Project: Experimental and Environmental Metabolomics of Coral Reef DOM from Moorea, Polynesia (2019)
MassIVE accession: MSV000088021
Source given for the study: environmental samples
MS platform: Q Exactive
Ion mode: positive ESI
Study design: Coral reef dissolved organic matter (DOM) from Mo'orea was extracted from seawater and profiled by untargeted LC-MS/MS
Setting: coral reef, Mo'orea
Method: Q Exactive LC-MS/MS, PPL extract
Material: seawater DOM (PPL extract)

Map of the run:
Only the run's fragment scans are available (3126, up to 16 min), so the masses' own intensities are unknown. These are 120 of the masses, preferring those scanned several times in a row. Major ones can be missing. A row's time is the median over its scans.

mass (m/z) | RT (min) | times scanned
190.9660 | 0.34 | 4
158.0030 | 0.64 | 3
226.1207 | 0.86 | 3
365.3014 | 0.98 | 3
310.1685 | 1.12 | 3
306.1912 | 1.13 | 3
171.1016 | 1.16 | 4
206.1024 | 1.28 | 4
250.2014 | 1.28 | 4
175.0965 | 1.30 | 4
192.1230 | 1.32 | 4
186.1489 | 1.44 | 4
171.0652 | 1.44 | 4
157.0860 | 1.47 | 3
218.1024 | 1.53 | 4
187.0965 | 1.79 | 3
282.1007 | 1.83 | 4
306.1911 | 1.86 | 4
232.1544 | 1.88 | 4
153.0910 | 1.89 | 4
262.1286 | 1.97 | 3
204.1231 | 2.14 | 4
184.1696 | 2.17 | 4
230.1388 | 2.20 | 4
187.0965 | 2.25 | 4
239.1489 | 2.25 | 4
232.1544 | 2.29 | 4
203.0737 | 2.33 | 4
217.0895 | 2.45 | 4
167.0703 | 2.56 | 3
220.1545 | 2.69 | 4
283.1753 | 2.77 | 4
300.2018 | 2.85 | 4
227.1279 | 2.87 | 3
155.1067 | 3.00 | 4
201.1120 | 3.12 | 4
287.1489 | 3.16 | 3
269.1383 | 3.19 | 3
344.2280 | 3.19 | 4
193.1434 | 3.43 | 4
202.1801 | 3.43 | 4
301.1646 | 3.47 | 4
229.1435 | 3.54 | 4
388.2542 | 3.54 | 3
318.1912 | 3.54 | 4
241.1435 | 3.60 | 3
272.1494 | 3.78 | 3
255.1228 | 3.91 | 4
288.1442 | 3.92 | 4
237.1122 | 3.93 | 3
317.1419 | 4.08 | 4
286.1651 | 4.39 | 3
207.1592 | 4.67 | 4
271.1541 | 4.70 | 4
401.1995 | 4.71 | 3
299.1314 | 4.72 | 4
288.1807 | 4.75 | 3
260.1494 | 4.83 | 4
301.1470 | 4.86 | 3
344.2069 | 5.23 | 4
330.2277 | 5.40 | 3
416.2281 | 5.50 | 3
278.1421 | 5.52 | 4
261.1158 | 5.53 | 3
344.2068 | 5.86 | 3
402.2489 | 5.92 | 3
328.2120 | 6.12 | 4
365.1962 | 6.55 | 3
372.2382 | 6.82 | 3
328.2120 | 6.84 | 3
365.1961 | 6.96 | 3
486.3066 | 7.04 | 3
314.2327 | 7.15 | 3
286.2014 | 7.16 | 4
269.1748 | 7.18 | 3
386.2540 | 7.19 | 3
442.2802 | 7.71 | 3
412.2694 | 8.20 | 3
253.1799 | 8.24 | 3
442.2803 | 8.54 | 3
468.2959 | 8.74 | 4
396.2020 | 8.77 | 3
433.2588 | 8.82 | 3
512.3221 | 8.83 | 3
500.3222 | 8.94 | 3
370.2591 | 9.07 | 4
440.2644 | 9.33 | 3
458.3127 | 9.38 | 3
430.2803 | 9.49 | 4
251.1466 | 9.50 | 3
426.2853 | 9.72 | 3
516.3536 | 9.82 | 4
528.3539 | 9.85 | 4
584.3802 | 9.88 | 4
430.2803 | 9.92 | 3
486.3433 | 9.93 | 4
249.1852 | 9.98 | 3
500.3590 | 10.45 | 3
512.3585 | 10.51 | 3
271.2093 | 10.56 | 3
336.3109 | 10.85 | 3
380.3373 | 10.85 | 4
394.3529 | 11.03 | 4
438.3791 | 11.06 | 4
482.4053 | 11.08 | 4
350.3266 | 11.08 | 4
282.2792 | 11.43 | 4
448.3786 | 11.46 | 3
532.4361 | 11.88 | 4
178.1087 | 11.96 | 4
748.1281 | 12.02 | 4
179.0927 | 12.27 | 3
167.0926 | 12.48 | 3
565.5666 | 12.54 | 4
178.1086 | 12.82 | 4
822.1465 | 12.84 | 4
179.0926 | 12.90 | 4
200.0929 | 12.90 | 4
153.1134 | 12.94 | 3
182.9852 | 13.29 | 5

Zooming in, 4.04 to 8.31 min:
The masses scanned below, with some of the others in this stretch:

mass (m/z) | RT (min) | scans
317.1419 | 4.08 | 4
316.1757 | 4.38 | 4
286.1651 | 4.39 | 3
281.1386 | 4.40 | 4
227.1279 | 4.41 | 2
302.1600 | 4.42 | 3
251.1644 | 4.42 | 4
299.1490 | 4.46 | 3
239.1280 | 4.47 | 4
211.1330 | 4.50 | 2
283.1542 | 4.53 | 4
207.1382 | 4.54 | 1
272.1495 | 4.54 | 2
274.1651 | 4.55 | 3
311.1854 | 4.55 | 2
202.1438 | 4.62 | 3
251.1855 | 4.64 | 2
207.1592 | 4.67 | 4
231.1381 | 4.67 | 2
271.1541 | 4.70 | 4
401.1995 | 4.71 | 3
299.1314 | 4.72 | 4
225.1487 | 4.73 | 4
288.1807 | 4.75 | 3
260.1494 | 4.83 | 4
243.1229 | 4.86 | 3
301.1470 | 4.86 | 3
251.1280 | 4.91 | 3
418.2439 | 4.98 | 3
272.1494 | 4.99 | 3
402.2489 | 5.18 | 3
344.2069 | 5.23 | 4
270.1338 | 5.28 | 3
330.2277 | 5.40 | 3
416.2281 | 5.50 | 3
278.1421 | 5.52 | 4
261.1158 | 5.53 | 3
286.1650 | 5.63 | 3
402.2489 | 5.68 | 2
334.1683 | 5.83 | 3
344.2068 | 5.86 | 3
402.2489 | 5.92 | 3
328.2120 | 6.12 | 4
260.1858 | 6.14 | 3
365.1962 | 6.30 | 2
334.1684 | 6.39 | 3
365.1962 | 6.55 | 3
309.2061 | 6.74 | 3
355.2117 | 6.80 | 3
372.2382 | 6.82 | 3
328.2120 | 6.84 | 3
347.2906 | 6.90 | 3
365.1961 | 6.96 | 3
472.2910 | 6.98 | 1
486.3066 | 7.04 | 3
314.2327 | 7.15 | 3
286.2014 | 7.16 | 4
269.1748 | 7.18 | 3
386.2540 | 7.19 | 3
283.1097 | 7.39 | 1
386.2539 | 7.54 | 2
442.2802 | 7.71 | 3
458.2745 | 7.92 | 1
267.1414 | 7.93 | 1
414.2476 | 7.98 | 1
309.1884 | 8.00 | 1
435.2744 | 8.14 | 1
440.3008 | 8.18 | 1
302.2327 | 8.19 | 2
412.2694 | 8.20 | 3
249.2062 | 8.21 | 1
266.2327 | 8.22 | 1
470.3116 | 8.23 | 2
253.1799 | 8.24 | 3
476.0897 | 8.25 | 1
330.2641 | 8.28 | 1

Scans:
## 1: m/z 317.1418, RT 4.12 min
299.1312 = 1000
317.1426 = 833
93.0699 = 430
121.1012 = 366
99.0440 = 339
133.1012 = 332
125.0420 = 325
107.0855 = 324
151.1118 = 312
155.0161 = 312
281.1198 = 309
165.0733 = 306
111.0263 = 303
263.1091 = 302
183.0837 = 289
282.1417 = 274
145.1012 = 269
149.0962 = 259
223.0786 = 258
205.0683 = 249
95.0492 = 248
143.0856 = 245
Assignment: Level 4: C15H25O5S+.
Fragment ions:
  317.1426 = precursor
  299.1312 = C15H23O4S+ loss of H2O
  281.1198 = C15H21O3S+ loss of 2 H2O
  223.0786 = C12H15O2S+
  205.0683 = C12H13OS+
  183.0837 = C10H15OS+ loss of C5H10O4
  165.0733 = C10H13S+ loss of C5H12O5
  155.0161 = C7H7O2S+ loss of C8H18O3
  151.1118 = C10H15O+ loss of C5H10O4S
  143.0856 = C11H11+
  125.0420 = C7H9S+ loss of C8H16O5
  111.0263 = C6H7S+
  107.0855 = C8H11+
  99.0440 = C5H7O2+
  95.0492 = C6H7O+
  93.0699 = C7H9+

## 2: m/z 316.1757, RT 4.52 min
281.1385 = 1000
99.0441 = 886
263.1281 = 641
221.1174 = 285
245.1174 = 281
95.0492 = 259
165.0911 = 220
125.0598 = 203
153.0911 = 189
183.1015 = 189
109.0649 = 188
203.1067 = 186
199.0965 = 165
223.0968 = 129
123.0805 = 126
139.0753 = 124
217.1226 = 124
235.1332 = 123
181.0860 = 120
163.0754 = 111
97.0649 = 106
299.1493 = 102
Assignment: Composition C15H26NO6+; not identified further. Confidence 1.00.
Fragment ions:
  299.1493 = C15H23O6+ loss of NH3
  281.1385 = C15H21O5+ loss of H2O + NH3
  263.1281 = C15H19O4+ loss of 2 H2O + NH3
  245.1174 = C15H17O3+
  235.1332 = C14H19O3+
  223.0968 = C12H15O4+
  221.1174 = C13H17O3+
  217.1226 = C14H17O2+
  203.1067 = C13H15O2+
  199.0965 = C10H15O4+ loss of C5H11NO2
  183.1015 = C10H15O3+ loss of C5H11NO3
  181.0860 = C10H13O3+ loss of C5H13NO3
  163.0754 = C10H11O2+
  109.0649 = C7H9O+
  99.0441 = C5H7O2+
  97.0649 = C6H9O+
  95.0492 = C6H7O+

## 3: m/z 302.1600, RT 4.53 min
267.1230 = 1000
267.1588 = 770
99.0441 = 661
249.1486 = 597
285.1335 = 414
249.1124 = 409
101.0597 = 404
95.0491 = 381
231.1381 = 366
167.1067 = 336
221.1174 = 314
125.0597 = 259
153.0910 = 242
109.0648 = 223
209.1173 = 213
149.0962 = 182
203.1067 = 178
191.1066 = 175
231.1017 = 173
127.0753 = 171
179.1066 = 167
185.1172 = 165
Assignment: C14H24NO6+; most likely C14H20O6 as [M+NH4]+. No structure assigned. Confidence 0.99.
Fragment ions:
  285.1335 = C14H21O6+ loss of NH3
  267.1230 = C14H19O5+ loss of H2O + NH3
  249.1124 = C14H17O4+ loss of 2 H2O + NH3
  231.1017 = C14H15O3+
  221.1174 = C13H17O3+
  209.1173 = C12H17O3+ loss of C2H7NO3
  203.1067 = C13H15O2+
  191.1066 = C12H15O2+
  185.1172 = C10H17O3+ loss of C4H7NO3
  179.1066 = C11H15O2+ loss of C3H9NO4
  109.0648 = C7H9O+ loss of C7H15NO5
  101.0597 = C5H9O2+
  99.0441 = C5H7O2+
  95.0491 = C6H7O+

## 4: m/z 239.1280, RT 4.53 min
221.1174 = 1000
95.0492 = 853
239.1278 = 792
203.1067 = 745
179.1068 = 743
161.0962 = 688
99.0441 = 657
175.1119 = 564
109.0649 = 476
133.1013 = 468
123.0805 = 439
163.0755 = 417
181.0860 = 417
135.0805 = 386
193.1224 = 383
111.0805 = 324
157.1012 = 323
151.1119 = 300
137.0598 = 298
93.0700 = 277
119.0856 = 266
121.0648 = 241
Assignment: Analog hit: artemisinin | CC1CCC2C(C)C(=O)OC3OC4(C)CCC1C32OO4 | [M+H-H2O]+ | delta -26.0157 | -C2H2. (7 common, 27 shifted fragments) Ion formula C13H19O4+. The formula is firmer than the structure.
Fragment ions:
  239.1278 = precursor
  221.1174 = C13H17O3+ loss of H2O
  203.1067 = C13H15O2+ loss of 2 H2O
  193.1224 = C12H17O2+ loss of CH2O2
  181.0860 = C10H13O3+ loss of C3H6O
  179.1068 = C11H15O2+ loss of C2H4O2
  175.1119 = C12H15O+ loss of CH2O2 + H2O
  163.0755 = C10H11O2+ loss of C3H8O2
  161.0962 = C11H13O+ loss of C2H6O3
  157.1012 = C12H13+
  151.1119 = C10H15O+ loss of C3H4O3
  121.0648 = C8H9O+ loss of C5H10O3
  119.0856 = C9H11+ loss of C4H8O4
  109.0649 = C7H9O+ loss of C6H10O3
  99.0441 = C5H7O2+ loss of C8H12O2
  95.0492 = C6H7O+ loss of C7H12O3
  93.0700 = C7H9+ loss of C6H10O4

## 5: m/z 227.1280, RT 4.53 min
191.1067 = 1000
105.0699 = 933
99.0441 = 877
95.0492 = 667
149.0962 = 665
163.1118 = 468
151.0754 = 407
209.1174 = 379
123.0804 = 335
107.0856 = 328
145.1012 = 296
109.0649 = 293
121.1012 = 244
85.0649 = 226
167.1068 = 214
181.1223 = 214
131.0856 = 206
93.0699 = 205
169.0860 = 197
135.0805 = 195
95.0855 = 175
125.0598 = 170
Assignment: Composition C12H19O4+; not identified further. Confidence 1.00.
Fragment ions:
  209.1174 = C12H17O3+ loss of H2O
  191.1067 = C12H15O2+ loss of 2 H2O
  181.1223 = C11H17O2+ loss of CH2O2
  169.0860 = C9H13O3+ loss of C3H6O
  163.1118 = C11H15O+ loss of CH2O2 + H2O
  151.0754 = C9H11O2+ loss of C3H8O2
  131.0856 = C10H11+
  109.0649 = C7H9O+ loss of C5H10O3
  107.0856 = C8H11+ loss of C4H8O4
  105.0699 = C8H9+ loss of C4H10O4
  99.0441 = C5H7O2+ loss of C7H12O2
  95.0855 = C7H11+ loss of C5H8O4
  95.0492 = C6H7O+ loss of C6H12O3
  93.0699 = C7H9+ loss of C5H10O4
  85.0649 = C5H9O+ loss of C7H10O3

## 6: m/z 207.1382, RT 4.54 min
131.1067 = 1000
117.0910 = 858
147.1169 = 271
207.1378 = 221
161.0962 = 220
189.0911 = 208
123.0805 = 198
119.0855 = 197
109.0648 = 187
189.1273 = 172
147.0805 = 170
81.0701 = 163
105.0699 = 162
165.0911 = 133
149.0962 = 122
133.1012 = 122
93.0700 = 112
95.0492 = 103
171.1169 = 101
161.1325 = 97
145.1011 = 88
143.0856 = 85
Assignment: Composition C13H19O2+; not identified further. Confidence 0.99.
Fragment ions:
  207.1378 = precursor
  189.1273 = C13H17O+ loss of H2O
  171.1169 = C13H15+ loss of 2 H2O
  161.1325 = C12H17+ loss of CH2O2
  161.0962 = C11H13O+ loss of C2H6O
  147.1169 = C11H15+ loss of C2H4O2
  147.0805 = C10H11O+ loss of C3H8O
  143.0856 = C11H11+
  131.1067 = C7H15O2+ loss of C6H4
  119.0855 = C9H11+ loss of C4H8O2
  117.0910 = C6H13O2+ loss of C7H6
  109.0648 = C7H9O+ loss of C6H10O
  105.0699 = C8H9+ loss of C5H10O2
  95.0492 = C6H7O+ loss of C7H12O
  93.0700 = C7H9+ loss of C6H10O2
  81.0701 = C6H9+ loss of C7H10O2

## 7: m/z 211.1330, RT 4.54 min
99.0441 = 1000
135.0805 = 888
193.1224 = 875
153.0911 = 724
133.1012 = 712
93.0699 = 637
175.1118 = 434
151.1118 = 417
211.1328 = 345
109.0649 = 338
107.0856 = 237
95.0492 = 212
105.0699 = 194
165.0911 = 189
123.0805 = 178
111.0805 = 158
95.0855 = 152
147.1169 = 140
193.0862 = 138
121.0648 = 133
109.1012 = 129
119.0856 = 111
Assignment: C12H19O3+; most likely C12H18O3 as [M+H]+. No structure assigned. Confidence 0.80.
Fragment ions:
  211.1328 = precursor
  193.1224 = C12H17O2+ loss of H2O
  175.1118 = C12H15O+ loss of 2 H2O
  151.1118 = C10H15O+ loss of C2H4O2
  147.1169 = C11H15+ loss of CH2O2 + H2O
  121.0648 = C8H9O+ loss of C4H10O2
  119.0856 = C9H11+ loss of C3H8O3
  111.0805 = C7H11O+ loss of C5H8O2
  109.1012 = C8H13+ loss of C4H6O3
  109.0649 = C7H9O+ loss of C5H10O2
  107.0856 = C8H11+ loss of C4H8O3
  105.0699 = C8H9+ loss of C4H10O3
  99.0441 = C5H7O2+ loss of C7H12O
  95.0855 = C7H11+ loss of C5H8O3
  95.0492 = C6H7O+ loss of C6H12O2
  93.0699 = C7H9+ loss of C5H10O3

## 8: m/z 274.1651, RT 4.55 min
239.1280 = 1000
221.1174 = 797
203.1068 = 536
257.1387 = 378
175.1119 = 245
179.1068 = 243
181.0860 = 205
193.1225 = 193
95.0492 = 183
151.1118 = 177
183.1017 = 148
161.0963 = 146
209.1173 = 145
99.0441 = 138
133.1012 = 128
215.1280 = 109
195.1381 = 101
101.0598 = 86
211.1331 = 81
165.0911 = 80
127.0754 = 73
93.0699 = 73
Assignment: Composition C13H24NO5+; not identified further. Confidence 1.00.
Fragment ions:
  257.1387 = C13H21O5+ loss of NH3
  239.1280 = C13H19O4+ loss of H2O + NH3
  221.1174 = C13H17O3+ loss of 2 H2O + NH3
  215.1280 = C11H19O4+ loss of C2H5NO
  211.1331 = C12H19O3+ loss of CH5NO2
  209.1173 = C12H17O3+
  203.1068 = C13H15O2+
  195.1381 = C12H19O2+ loss of CH5NO3
  193.1225 = C12H17O2+
  183.1017 = C10H15O3+ loss of C3H9NO2
  181.0860 = C10H13O3+
  179.1068 = C11H15O2+
  175.1119 = C12H15O+
  161.0963 = C11H13O+
  151.1118 = C10H15O+ loss of C3H9NO4
  101.0598 = C5H9O2+ loss of C8H15NO3
  99.0441 = C5H7O2+ loss of C8H17NO3
  95.0492 = C6H7O+ loss of C7H17NO4
  93.0699 = C7H9+ loss of C6H15NO5

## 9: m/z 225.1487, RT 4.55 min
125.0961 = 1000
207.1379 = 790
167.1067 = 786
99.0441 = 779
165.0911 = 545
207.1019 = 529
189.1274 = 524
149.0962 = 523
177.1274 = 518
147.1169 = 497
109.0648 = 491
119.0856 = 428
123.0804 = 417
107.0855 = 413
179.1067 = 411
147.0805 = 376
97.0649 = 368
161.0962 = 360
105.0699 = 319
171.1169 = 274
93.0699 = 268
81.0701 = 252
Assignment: Composition C13H21O3+; not identified further. Confidence 1.00.
Fragment ions:
  207.1379 = C13H19O2+ loss of H2O
  189.1274 = C13H17O+ loss of 2 H2O
  179.1067 = C11H15O2+ loss of C2H6O
  177.1274 = C12H17O+ loss of CH4O2
  171.1169 = C13H15+ loss of 3 H2O
  161.0962 = C11H13O+
  147.1169 = C11H15+ loss of C2H6O3
  147.0805 = C10H11O+
  119.0856 = C9H11+ loss of C4H10O3
  109.0648 = C7H9O+ loss of C6H12O2
  107.0855 = C8H11+ loss of C5H10O3
  105.0699 = C8H9+ loss of C5H12O3
  99.0441 = C5H7O2+ loss of C8H14O
  97.0649 = C6H9O+ loss of C7H12O2
  93.0699 = C7H9+ loss of C6H12O3
  81.0701 = C6H9+ loss of C7H12O3

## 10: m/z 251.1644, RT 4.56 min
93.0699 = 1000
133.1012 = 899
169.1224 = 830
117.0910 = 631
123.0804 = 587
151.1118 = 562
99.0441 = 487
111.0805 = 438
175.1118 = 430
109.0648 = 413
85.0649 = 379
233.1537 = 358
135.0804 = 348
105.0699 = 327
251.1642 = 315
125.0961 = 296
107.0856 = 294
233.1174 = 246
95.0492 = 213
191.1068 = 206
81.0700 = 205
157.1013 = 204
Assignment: Composition C15H23O3+; not identified further. Confidence 1.00.
Fragment ions:
  251.1642 = precursor
  233.1537 = C15H21O2+ loss of H2O
  191.1068 = C12H15O2+ loss of C3H8O
  175.1118 = C12H15O+ loss of C3H8O2
  169.1224 = C10H17O2+ loss of C5H6O
  157.1013 = C12H13+
  151.1118 = C10H15O+ loss of C5H8O2
  117.0910 = C6H13O2+ loss of C9H10O
  111.0805 = C7H11O+ loss of C8H12O2
  109.0648 = C7H9O+ loss of C8H14O2
  107.0856 = C8H11+ loss of C7H12O3
  105.0699 = C8H9+ loss of C7H14O3
  99.0441 = C5H7O2+ loss of C10H16O
  95.0492 = C6H7O+ loss of C9H16O2
  93.0699 = C7H9+ loss of C8H14O3
  85.0649 = C5H9O+ loss of C10H14O2
  81.0700 = C6H9+ loss of C9H14O3

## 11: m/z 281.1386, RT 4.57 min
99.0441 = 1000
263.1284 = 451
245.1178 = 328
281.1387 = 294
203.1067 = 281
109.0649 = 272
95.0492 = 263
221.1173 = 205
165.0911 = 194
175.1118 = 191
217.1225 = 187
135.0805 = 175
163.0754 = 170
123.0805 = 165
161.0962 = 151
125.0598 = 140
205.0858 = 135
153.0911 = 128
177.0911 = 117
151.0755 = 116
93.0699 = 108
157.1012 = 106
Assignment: Composition C15H21O5+; not identified further. Confidence 1.00.
Fragment ions:
  281.1387 = precursor
  263.1284 = C15H19O4+ loss of H2O
  245.1178 = C15H17O3+ loss of 2 H2O
  221.1173 = C13H17O3+ loss of C2H4O2
  217.1225 = C14H17O2+ loss of CH2O2 + H2O
  205.0858 = C12H13O3+ loss of C3H8O2
  203.1067 = C13H15O2+ loss of C2H6O3
  177.0911 = C11H13O2+ loss of C4H8O3
  175.1118 = C12H15O+ loss of C3H6O4
  163.0754 = C10H11O2+ loss of C5H10O3
  161.0962 = C11H13O+ loss of C4H8O4
  157.1012 = C12H13+ loss of C3H8O5
  151.0755 = C9H11O2+ loss of C6H10O3
  109.0649 = C7H9O+ loss of C8H12O4
  99.0441 = C5H7O2+ loss of C10H14O3
  95.0492 = C6H7O+ loss of C9H14O4
  93.0699 = C7H9+ loss of C8H12O5

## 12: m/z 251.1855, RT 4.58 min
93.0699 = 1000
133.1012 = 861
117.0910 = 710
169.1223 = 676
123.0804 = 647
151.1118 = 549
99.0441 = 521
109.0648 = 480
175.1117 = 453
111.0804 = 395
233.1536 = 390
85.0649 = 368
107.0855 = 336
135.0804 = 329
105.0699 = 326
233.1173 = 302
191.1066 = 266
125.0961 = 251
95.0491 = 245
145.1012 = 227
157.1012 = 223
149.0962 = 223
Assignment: C12H27O5+; most likely C12H26O5 as [M+H]+. No structure assigned. Confidence 0.99.
Fragment ions:
  169.1223 = C10H17O2+
  151.1118 = C10H15O+
  117.0910 = C6H13O2+ loss of C6H14O3
  111.0804 = C7H11O+
  109.0648 = C7H9O+
  107.0855 = C8H11+
  105.0699 = C8H9+
  99.0441 = C5H7O2+
  95.0491 = C6H7O+
  93.0699 = C7H9+
  85.0649 = C5H9O+

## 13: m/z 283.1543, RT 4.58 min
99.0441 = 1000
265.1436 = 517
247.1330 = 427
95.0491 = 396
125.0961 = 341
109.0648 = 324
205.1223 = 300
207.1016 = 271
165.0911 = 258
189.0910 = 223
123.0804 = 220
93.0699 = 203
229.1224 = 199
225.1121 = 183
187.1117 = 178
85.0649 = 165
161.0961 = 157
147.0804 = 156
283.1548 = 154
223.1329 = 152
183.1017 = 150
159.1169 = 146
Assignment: Composition C15H23O5+; not identified further. Confidence 1.00.
Fragment ions:
  283.1548 = precursor
  265.1436 = C15H21O4+ loss of H2O
  247.1330 = C15H19O3+ loss of 2 H2O
  229.1224 = C15H17O2+ loss of 3 H2O
  225.1121 = C12H17O4+ loss of C3H6O
  223.1329 = C13H19O3+ loss of C2H4O2
  207.1016 = C12H15O3+ loss of C3H8O2
  205.1223 = C13H17O2+ loss of C2H6O3
  189.0910 = C12H13O2+
  187.1117 = C13H15O+
  183.1017 = C10H15O3+ loss of C5H8O2
  161.0961 = C11H13O+ loss of C4H10O4
  159.1169 = C12H15+ loss of C3H8O5
  147.0804 = C10H11O+ loss of C5H12O4
  109.0648 = C7H9O+ loss of C8H14O4
  99.0441 = C5H7O2+ loss of C10H16O3
  95.0491 = C6H7O+ loss of C9H16O4
  93.0699 = C7H9+ loss of C8H14O5
  85.0649 = C5H9O+ loss of C10H14O4

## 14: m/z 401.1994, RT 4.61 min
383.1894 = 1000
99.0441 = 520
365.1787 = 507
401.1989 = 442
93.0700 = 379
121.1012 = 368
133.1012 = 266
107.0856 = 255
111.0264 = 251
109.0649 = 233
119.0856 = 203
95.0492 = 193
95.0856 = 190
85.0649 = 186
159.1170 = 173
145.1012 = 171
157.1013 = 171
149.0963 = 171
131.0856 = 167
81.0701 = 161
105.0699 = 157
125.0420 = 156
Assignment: Ion formula probably C20H33O6S+. Confidence 0.89.
Fragment ions:
  401.1989 = precursor
  383.1894 = C20H31O5S+ loss of H2O
  365.1787 = C20H29O4S+ loss of 2 H2O
  159.1170 = C12H15+
  157.1013 = C12H13+
  131.0856 = C10H11+
  125.0420 = C7H9S+
  119.0856 = C9H11+
  111.0264 = C6H7S+
  109.0649 = C7H9O+
  107.0856 = C8H11+
  105.0699 = C8H9+
  99.0441 = C5H7O2+
  95.0856 = C7H11+
  95.0492 = C6H7O+
  93.0700 = C7H9+
  85.0649 = C5H9O+
  81.0701 = C6H9+

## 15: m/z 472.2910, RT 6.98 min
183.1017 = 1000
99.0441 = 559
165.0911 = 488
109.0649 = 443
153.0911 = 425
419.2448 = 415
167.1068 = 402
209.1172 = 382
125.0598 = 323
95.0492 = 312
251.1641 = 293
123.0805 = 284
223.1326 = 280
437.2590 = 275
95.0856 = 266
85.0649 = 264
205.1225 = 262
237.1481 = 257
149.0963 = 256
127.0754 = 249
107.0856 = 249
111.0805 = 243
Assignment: C24H42NO8+; most likely C24H38O8 as [M+NH4]+. No structure assigned. Confidence 0.95.
Fragment ions:
  419.2448 = C24H35O6+ loss of 2 H2O + NH3
  251.1641 = C15H23O3+
  237.1481 = C14H21O3+
  223.1326 = C13H19O3+
  209.1172 = C12H17O3+
  205.1225 = C13H17O2+
  183.1017 = C10H15O3+
  111.0805 = C7H11O+
  109.0649 = C7H9O+
  107.0856 = C8H11+
  99.0441 = C5H7O2+
  95.0856 = C7H11+
  95.0492 = C6H7O+
  85.0649 = C5H9O+

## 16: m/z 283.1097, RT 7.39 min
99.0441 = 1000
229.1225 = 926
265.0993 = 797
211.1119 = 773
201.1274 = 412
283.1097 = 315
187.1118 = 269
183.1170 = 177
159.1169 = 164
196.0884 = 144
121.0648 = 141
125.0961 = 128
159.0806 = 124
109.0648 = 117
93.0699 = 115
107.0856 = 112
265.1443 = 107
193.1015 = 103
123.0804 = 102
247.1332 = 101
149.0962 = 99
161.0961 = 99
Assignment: Composition C15H20ClO3+; not identified further. Confidence 0.95.
Fragment ions:
  283.1097 = precursor
  265.0993 = C15H18ClO2+ loss of H2O
  247.1332 = C15H19O3+ loss of HCl
  229.1225 = C15H17O2+
  211.1119 = C15H15O+
  201.1274 = C14H17O+ loss of CH3ClO2
  193.1015 = C15H13+
  187.1118 = C13H15O+ loss of C2H5ClO2
  183.1170 = C14H15+
  161.0961 = C11H13O+ loss of C4H7ClO2
  159.1169 = C12H15+ loss of C3H5ClO3
  159.0806 = C11H11O+ loss of C4H9ClO2
  121.0648 = C8H9O+ loss of C7H11ClO2
  109.0648 = C7H9O+ loss of C8H11ClO2
  107.0856 = C8H11+ loss of C7H9ClO3
  99.0441 = C5H7O2+ loss of C10H13ClO
  93.0699 = C7H9+ loss of C8H11ClO3

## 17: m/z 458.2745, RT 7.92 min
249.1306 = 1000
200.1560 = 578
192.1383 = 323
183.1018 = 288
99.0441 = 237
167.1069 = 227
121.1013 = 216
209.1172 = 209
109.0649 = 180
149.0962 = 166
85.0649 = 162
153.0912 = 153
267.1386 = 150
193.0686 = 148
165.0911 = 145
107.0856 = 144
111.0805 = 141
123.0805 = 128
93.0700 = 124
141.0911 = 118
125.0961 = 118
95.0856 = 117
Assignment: Ion formula probably C23H40NO8+. This ion alone may not settle the call. Confidence 0.89.
Fragment ions:
  209.1172 = C12H17O3+
  200.1560 = C15H20+•
  192.1383 = C12H18NO+
  183.1018 = C10H15O3+
  141.0911 = C8H13O2+
  111.0805 = C7H11O+
  109.0649 = C7H9O+
  107.0856 = C8H11+
  99.0441 = C5H7O2+
  95.0856 = C7H11+
  93.0700 = C7H9+
  85.0649 = C5H9O+

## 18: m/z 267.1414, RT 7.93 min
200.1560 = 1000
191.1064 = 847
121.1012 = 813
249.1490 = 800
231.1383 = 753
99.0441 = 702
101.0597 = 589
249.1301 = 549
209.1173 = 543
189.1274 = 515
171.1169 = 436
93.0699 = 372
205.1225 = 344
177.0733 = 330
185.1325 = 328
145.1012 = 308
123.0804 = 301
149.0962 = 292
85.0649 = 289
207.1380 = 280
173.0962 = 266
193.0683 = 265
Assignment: Ion formula probably C15H23O2S+. Confidence 0.88.
Fragment ions:
  249.1301 = C15H21OS+ loss of H2O
  231.1383 = C15H19O2+
  207.1380 = C13H19O2+ loss of C2H4S
  205.1225 = C13H17O2+ loss of C2H6S
  200.1560 = C15H20+•
  193.0683 = C11H13OS+ loss of C4H10O
  191.1064 = C12H15O2+ loss of C3H8S
  189.1274 = C13H17O+ loss of C2H6OS
  185.1325 = C14H17+
  177.0733 = C11H13S+ loss of C4H10O2
  173.0962 = C12H13O+
  171.1169 = C13H15+
  101.0597 = C5H9O2+ loss of C10H14S
  99.0441 = C5H7O2+ loss of C10H16S
  93.0699 = C7H9+ loss of C8H14O2S
  85.0649 = C5H9O+ loss of C10H14OS

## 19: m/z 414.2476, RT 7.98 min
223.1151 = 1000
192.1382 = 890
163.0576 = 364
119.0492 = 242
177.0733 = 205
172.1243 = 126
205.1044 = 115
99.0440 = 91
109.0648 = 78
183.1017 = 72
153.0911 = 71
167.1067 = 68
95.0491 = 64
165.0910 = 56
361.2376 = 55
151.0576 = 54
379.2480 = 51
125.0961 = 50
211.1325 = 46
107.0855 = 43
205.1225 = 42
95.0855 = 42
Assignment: Composition C21H36NO7+; not identified further. A better scan would help confirm this. Some main peaks are unassigned, so the spectrum may be mixed.

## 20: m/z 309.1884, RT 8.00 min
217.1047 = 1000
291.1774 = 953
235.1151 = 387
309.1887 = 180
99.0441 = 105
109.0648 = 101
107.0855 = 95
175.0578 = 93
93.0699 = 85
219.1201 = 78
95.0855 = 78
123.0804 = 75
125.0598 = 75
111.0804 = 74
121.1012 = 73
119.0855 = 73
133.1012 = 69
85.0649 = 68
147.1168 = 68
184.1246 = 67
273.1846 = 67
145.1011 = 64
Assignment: Neutral losses: H2O to 291.1774. Candidate ion formulas, none certain: C18H29O2S+ 0.63. Assuming C18H29O2S+: fragments: 291.1774 C18H27OS+, 273.1846 C18H25O2+, 235.1151 C14H19OS+, 219.1201 C14H19S+, 147.1168 C11H15+, 119.0855 C9H11+, 111.0804 C7H11O+, 109.0648 C7H9O+, 107.0855 C8H11+, 99.0441 C5H7O2+, 95.0855 C7H11+, 93.0699 C7H9+, 85.0649 C5H9O+. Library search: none.

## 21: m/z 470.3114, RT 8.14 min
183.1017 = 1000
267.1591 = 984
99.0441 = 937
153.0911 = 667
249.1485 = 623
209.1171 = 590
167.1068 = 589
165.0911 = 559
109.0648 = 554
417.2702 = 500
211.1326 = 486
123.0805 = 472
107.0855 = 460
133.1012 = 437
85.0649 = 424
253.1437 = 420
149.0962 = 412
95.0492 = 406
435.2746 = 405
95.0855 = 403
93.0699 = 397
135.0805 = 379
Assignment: C25H44NO7+; most likely C25H40O7 as [M+NH4]+. No structure assigned. Confidence 0.89.
Fragment ions:
  435.2746 = C25H39O6+ loss of H2O + NH3
  267.1591 = C15H23O4+
  253.1437 = C14H21O4+
  249.1485 = C15H21O3+
  211.1326 = C12H19O3+
  209.1171 = C12H17O3+
  183.1017 = C10H15O3+
  109.0648 = C7H9O+
  107.0855 = C8H11+
  99.0441 = C5H7O2+
  95.0855 = C7H11+
  95.0492 = C6H7O+
  93.0699 = C7H9+
  85.0649 = C5H9O+

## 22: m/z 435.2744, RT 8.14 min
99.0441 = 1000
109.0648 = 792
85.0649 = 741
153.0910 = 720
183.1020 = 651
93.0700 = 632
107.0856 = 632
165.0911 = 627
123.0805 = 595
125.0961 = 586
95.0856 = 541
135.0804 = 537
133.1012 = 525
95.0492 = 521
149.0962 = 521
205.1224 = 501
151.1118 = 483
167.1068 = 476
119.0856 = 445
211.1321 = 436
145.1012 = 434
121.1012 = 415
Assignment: Composition C25H39O6+; not identified further. Confidence 0.99.
Fragment ions:
  211.1321 = C12H19O3+
  205.1224 = C13H17O2+
  183.1020 = C10H15O3+
  151.1118 = C10H15O+
  119.0856 = C9H11+
  109.0648 = C7H9O+
  107.0856 = C8H11+
  99.0441 = C5H7O2+
  95.0856 = C7H11+
  95.0492 = C6H7O+
  93.0700 = C7H9+
  85.0649 = C5H9O+

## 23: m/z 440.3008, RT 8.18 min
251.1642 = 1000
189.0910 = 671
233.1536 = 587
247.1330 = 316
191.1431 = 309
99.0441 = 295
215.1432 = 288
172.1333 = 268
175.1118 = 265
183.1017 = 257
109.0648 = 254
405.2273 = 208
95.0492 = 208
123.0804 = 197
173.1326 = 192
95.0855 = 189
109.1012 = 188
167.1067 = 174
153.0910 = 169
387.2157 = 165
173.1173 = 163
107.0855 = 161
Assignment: Ion formula probably C24H42NO6+. Confidence 0.90.
Fragment ions:
  251.1642 = C15H23O3+ loss of C9H19NO3
  233.1536 = C15H21O2+
  215.1432 = C15H19O+
  191.1431 = C13H19O+
  189.0910 = C12H13O2+
  183.1017 = C10H15O3+
  175.1118 = C12H15O+
  173.1326 = C13H17+
  173.1173 = C9H17O3+
  172.1333 = C9H18NO2+
  109.1012 = C8H13+
  109.0648 = C7H9O+
  107.0855 = C8H11+
  99.0441 = C5H7O2+
  95.0855 = C7H11+
  95.0492 = C6H7O+

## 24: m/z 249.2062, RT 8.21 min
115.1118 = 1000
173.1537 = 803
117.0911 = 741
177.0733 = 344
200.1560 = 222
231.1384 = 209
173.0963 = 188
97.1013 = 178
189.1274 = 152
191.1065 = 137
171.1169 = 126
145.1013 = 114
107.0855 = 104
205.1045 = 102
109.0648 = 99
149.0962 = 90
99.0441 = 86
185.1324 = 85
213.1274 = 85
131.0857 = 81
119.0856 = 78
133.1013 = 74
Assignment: C13H29O4+; most likely C13H28O4 as [M+H]+. No structure assigned. A better scan would help confirm this. Confidence 0.75.
Fragment ions:
  173.1537 = C10H21O2+ loss of C3H8O2
  119.0856 = C9H11+
  117.0911 = C6H13O2+ loss of C7H16O2
  115.1118 = C7H15O+ loss of C6H14O3
  109.0648 = C7H9O+
  107.0855 = C8H11+
  99.0441 = C5H7O2+
  97.1013 = C7H13+

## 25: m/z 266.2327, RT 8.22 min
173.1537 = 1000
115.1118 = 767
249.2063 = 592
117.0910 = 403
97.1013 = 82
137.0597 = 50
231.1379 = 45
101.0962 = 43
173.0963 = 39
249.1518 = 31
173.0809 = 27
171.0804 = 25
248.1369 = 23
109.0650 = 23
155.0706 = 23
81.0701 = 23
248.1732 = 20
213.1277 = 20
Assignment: Appears at about the same time as scan 24, and together they fit one molecule, C13H28O4, as [M+H]+ there and [M+NH4]+ here. Tentatively Tri(propylene glycol) butyl ether, CCCCOCC(C)OCC(C)OCC(C)O (C13H28O4, [M+NH4]+). Confidence 0.70.
Fragment ions:
  249.2063 = C13H29O4+ loss of NH3
  173.1537 = C10H21O2+
  117.0910 = C6H13O2+
  115.1118 = C7H15O+
  101.0962 = C6H13O+
  97.1013 = C7H13+
Possible structures for C13H28O4 [M+NH4]+ (probability):
  Tri(propylene glycol) butyl ether, CCCCOCC(C)OCC(C)OCC(C)O, p=70%
  3-[3-(3-butoxypropoxy)propoxy]propan-1-ol, CCCCOCCCOCCCOCCCO, p=8%
  none of these, p=22%

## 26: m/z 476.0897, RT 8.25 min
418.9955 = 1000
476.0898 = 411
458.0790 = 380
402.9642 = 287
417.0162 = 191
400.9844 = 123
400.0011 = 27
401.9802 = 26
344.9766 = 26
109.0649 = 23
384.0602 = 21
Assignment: Neutral losses: H2O to 458.0790, C3H9N to 417.0162. No formula scored well. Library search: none.

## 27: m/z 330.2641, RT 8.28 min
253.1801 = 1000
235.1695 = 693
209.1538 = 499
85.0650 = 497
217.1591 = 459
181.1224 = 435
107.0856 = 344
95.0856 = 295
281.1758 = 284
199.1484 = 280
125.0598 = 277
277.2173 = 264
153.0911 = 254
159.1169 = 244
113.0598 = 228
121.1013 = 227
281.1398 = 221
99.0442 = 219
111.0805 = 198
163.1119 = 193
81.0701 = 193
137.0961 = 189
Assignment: C18H36NO4+; most likely C18H32O4 as [M+NH4]+. No structure assigned. Confidence 0.78.
Fragment ions:
  277.2173 = C18H29O2+ loss of 2 H2O + NH3
  253.1801 = C15H25O3+
  235.1695 = C15H23O2+
  217.1591 = C15H21O+
  199.1484 = C15H19+
  181.1224 = C11H17O2+
  163.1119 = C11H15O+
  159.1169 = C12H15+
  137.0961 = C9H13O+
  113.0598 = C6H9O2+
  111.0805 = C7H11O+
  107.0856 = C8H11+
  99.0442 = C5H7O2+
  95.0856 = C7H11+
  85.0650 = C5H9O+
  81.0701 = C6H9+

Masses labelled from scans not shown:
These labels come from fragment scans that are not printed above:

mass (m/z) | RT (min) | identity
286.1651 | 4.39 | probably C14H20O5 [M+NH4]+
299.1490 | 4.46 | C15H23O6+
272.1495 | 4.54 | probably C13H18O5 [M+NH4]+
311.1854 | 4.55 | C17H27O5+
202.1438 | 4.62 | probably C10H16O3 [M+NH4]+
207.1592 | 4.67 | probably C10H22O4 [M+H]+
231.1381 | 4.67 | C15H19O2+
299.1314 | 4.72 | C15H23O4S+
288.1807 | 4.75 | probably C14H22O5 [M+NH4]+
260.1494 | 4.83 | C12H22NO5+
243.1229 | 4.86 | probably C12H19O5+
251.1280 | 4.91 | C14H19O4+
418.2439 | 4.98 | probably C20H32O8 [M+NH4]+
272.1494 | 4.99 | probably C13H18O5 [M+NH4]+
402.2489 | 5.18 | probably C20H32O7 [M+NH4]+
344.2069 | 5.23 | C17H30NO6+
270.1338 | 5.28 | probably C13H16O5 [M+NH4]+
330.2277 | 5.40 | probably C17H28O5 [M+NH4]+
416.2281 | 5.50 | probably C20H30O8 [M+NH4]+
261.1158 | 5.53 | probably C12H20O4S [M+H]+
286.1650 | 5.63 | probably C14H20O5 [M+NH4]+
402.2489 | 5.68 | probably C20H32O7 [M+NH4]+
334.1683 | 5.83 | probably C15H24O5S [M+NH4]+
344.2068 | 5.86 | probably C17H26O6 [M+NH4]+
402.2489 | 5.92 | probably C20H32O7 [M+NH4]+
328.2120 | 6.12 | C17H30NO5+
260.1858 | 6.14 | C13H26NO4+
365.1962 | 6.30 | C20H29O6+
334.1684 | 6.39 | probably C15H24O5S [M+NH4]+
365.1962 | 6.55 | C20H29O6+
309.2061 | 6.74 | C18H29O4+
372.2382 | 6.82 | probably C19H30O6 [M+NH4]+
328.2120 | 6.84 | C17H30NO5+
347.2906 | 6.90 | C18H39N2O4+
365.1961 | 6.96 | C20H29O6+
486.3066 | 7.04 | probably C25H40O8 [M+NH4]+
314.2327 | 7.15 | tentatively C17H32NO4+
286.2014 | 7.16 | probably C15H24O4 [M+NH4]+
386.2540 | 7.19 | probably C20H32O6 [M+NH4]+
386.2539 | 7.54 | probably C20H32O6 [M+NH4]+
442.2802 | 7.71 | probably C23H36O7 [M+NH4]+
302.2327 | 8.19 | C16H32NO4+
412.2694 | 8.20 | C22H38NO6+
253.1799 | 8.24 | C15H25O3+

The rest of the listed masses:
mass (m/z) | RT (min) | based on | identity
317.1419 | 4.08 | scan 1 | C15H25O5S+
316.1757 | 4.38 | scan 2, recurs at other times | C15H26NO6+ (perhaps background, or a peak's tail)
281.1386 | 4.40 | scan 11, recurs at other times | C15H21O5+ (perhaps background, or a peak's tail)
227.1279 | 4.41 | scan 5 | C12H19O4+
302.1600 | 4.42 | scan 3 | probably C14H20O6 [M+NH4]+
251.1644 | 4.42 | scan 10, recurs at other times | C15H23O3+ (perhaps background, or a peak's tail)
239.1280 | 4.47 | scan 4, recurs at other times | C13H19O4+ (perhaps background, or a peak's tail)
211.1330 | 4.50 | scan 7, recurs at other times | probably C12H18O3 [M+H]+ (perhaps background, or a peak's tail)
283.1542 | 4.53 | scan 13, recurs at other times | C15H23O5+ (perhaps background, or a peak's tail)
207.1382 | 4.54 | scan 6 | C13H19O2+
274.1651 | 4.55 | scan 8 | C13H24NO5+
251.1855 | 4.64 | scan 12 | probably C12H26O5 [M+H]+
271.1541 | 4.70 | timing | probably [M+H]+ of the molecule that gives 288.1807 (C14H22O5)
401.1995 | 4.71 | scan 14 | tentatively C20H33O6S+
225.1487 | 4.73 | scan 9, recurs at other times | C13H21O3+ (perhaps background, or a peak's tail)
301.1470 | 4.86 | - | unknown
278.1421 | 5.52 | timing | probably [M+NH4]+ of the molecule that gives 261.1158 (C12H20O4S)
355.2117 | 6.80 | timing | probably [M+H]+ of the molecule that gives 372.2382 (C19H30O6)
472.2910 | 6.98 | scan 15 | probably C24H38O8 [M+NH4]+
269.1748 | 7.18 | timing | probably [M+H]+ of the molecule that gives 286.2014 (C15H24O4)
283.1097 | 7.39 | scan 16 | C15H20ClO3+
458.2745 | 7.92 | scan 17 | tentatively C23H40NO8+
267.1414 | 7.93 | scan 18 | tentatively C15H23O2S+
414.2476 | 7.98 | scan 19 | probably C21H36NO7+ (the spectrum may be mixed)
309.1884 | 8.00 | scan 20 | unknown
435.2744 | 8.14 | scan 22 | C25H39O6+
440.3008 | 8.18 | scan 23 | tentatively C24H42NO6+
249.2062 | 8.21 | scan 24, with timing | probably [M+H]+ of the molecule that gives 266.2327 (tentatively Tri(propylene glycol) butyl ether), usually a lab contaminant
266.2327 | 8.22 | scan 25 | tentatively Tri(propylene glycol) butyl ether, C13H28O4 [M+NH4]+, usually a lab contaminant
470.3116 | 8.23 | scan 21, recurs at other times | probably C25H40O7 [M+NH4]+ (perhaps background, or a peak's tail)
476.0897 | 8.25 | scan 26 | unknown
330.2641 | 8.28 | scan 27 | probably C18H32O4 [M+NH4]+

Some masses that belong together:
- At 4.75 min, 2 masses probably come from one molecule, C14H22O5: 288.1807 [M+NH4]+ and 271.1541 [M+H]+.
- At 5.53 min, 2 masses probably come from one molecule, C12H20O4S: 261.1158 [M+H]+ and 278.1421 [M+NH4]+.
- At 6.82 min, 2 masses probably come from one molecule, C19H30O6: 372.2382 [M+NH4]+ and 355.2117 [M+H]+.
- At 7.16 min, 2 masses probably come from one molecule, C15H24O4: 286.2014 [M+NH4]+ and 269.1748 [M+H]+.
- At 8.22 min, 2 masses probably come from one molecule, tentatively Tri(propylene glycol) butyl ether (C13H28O4), usually a lab contaminant: 266.2327 [M+NH4]+ and 249.2062 [M+H]+.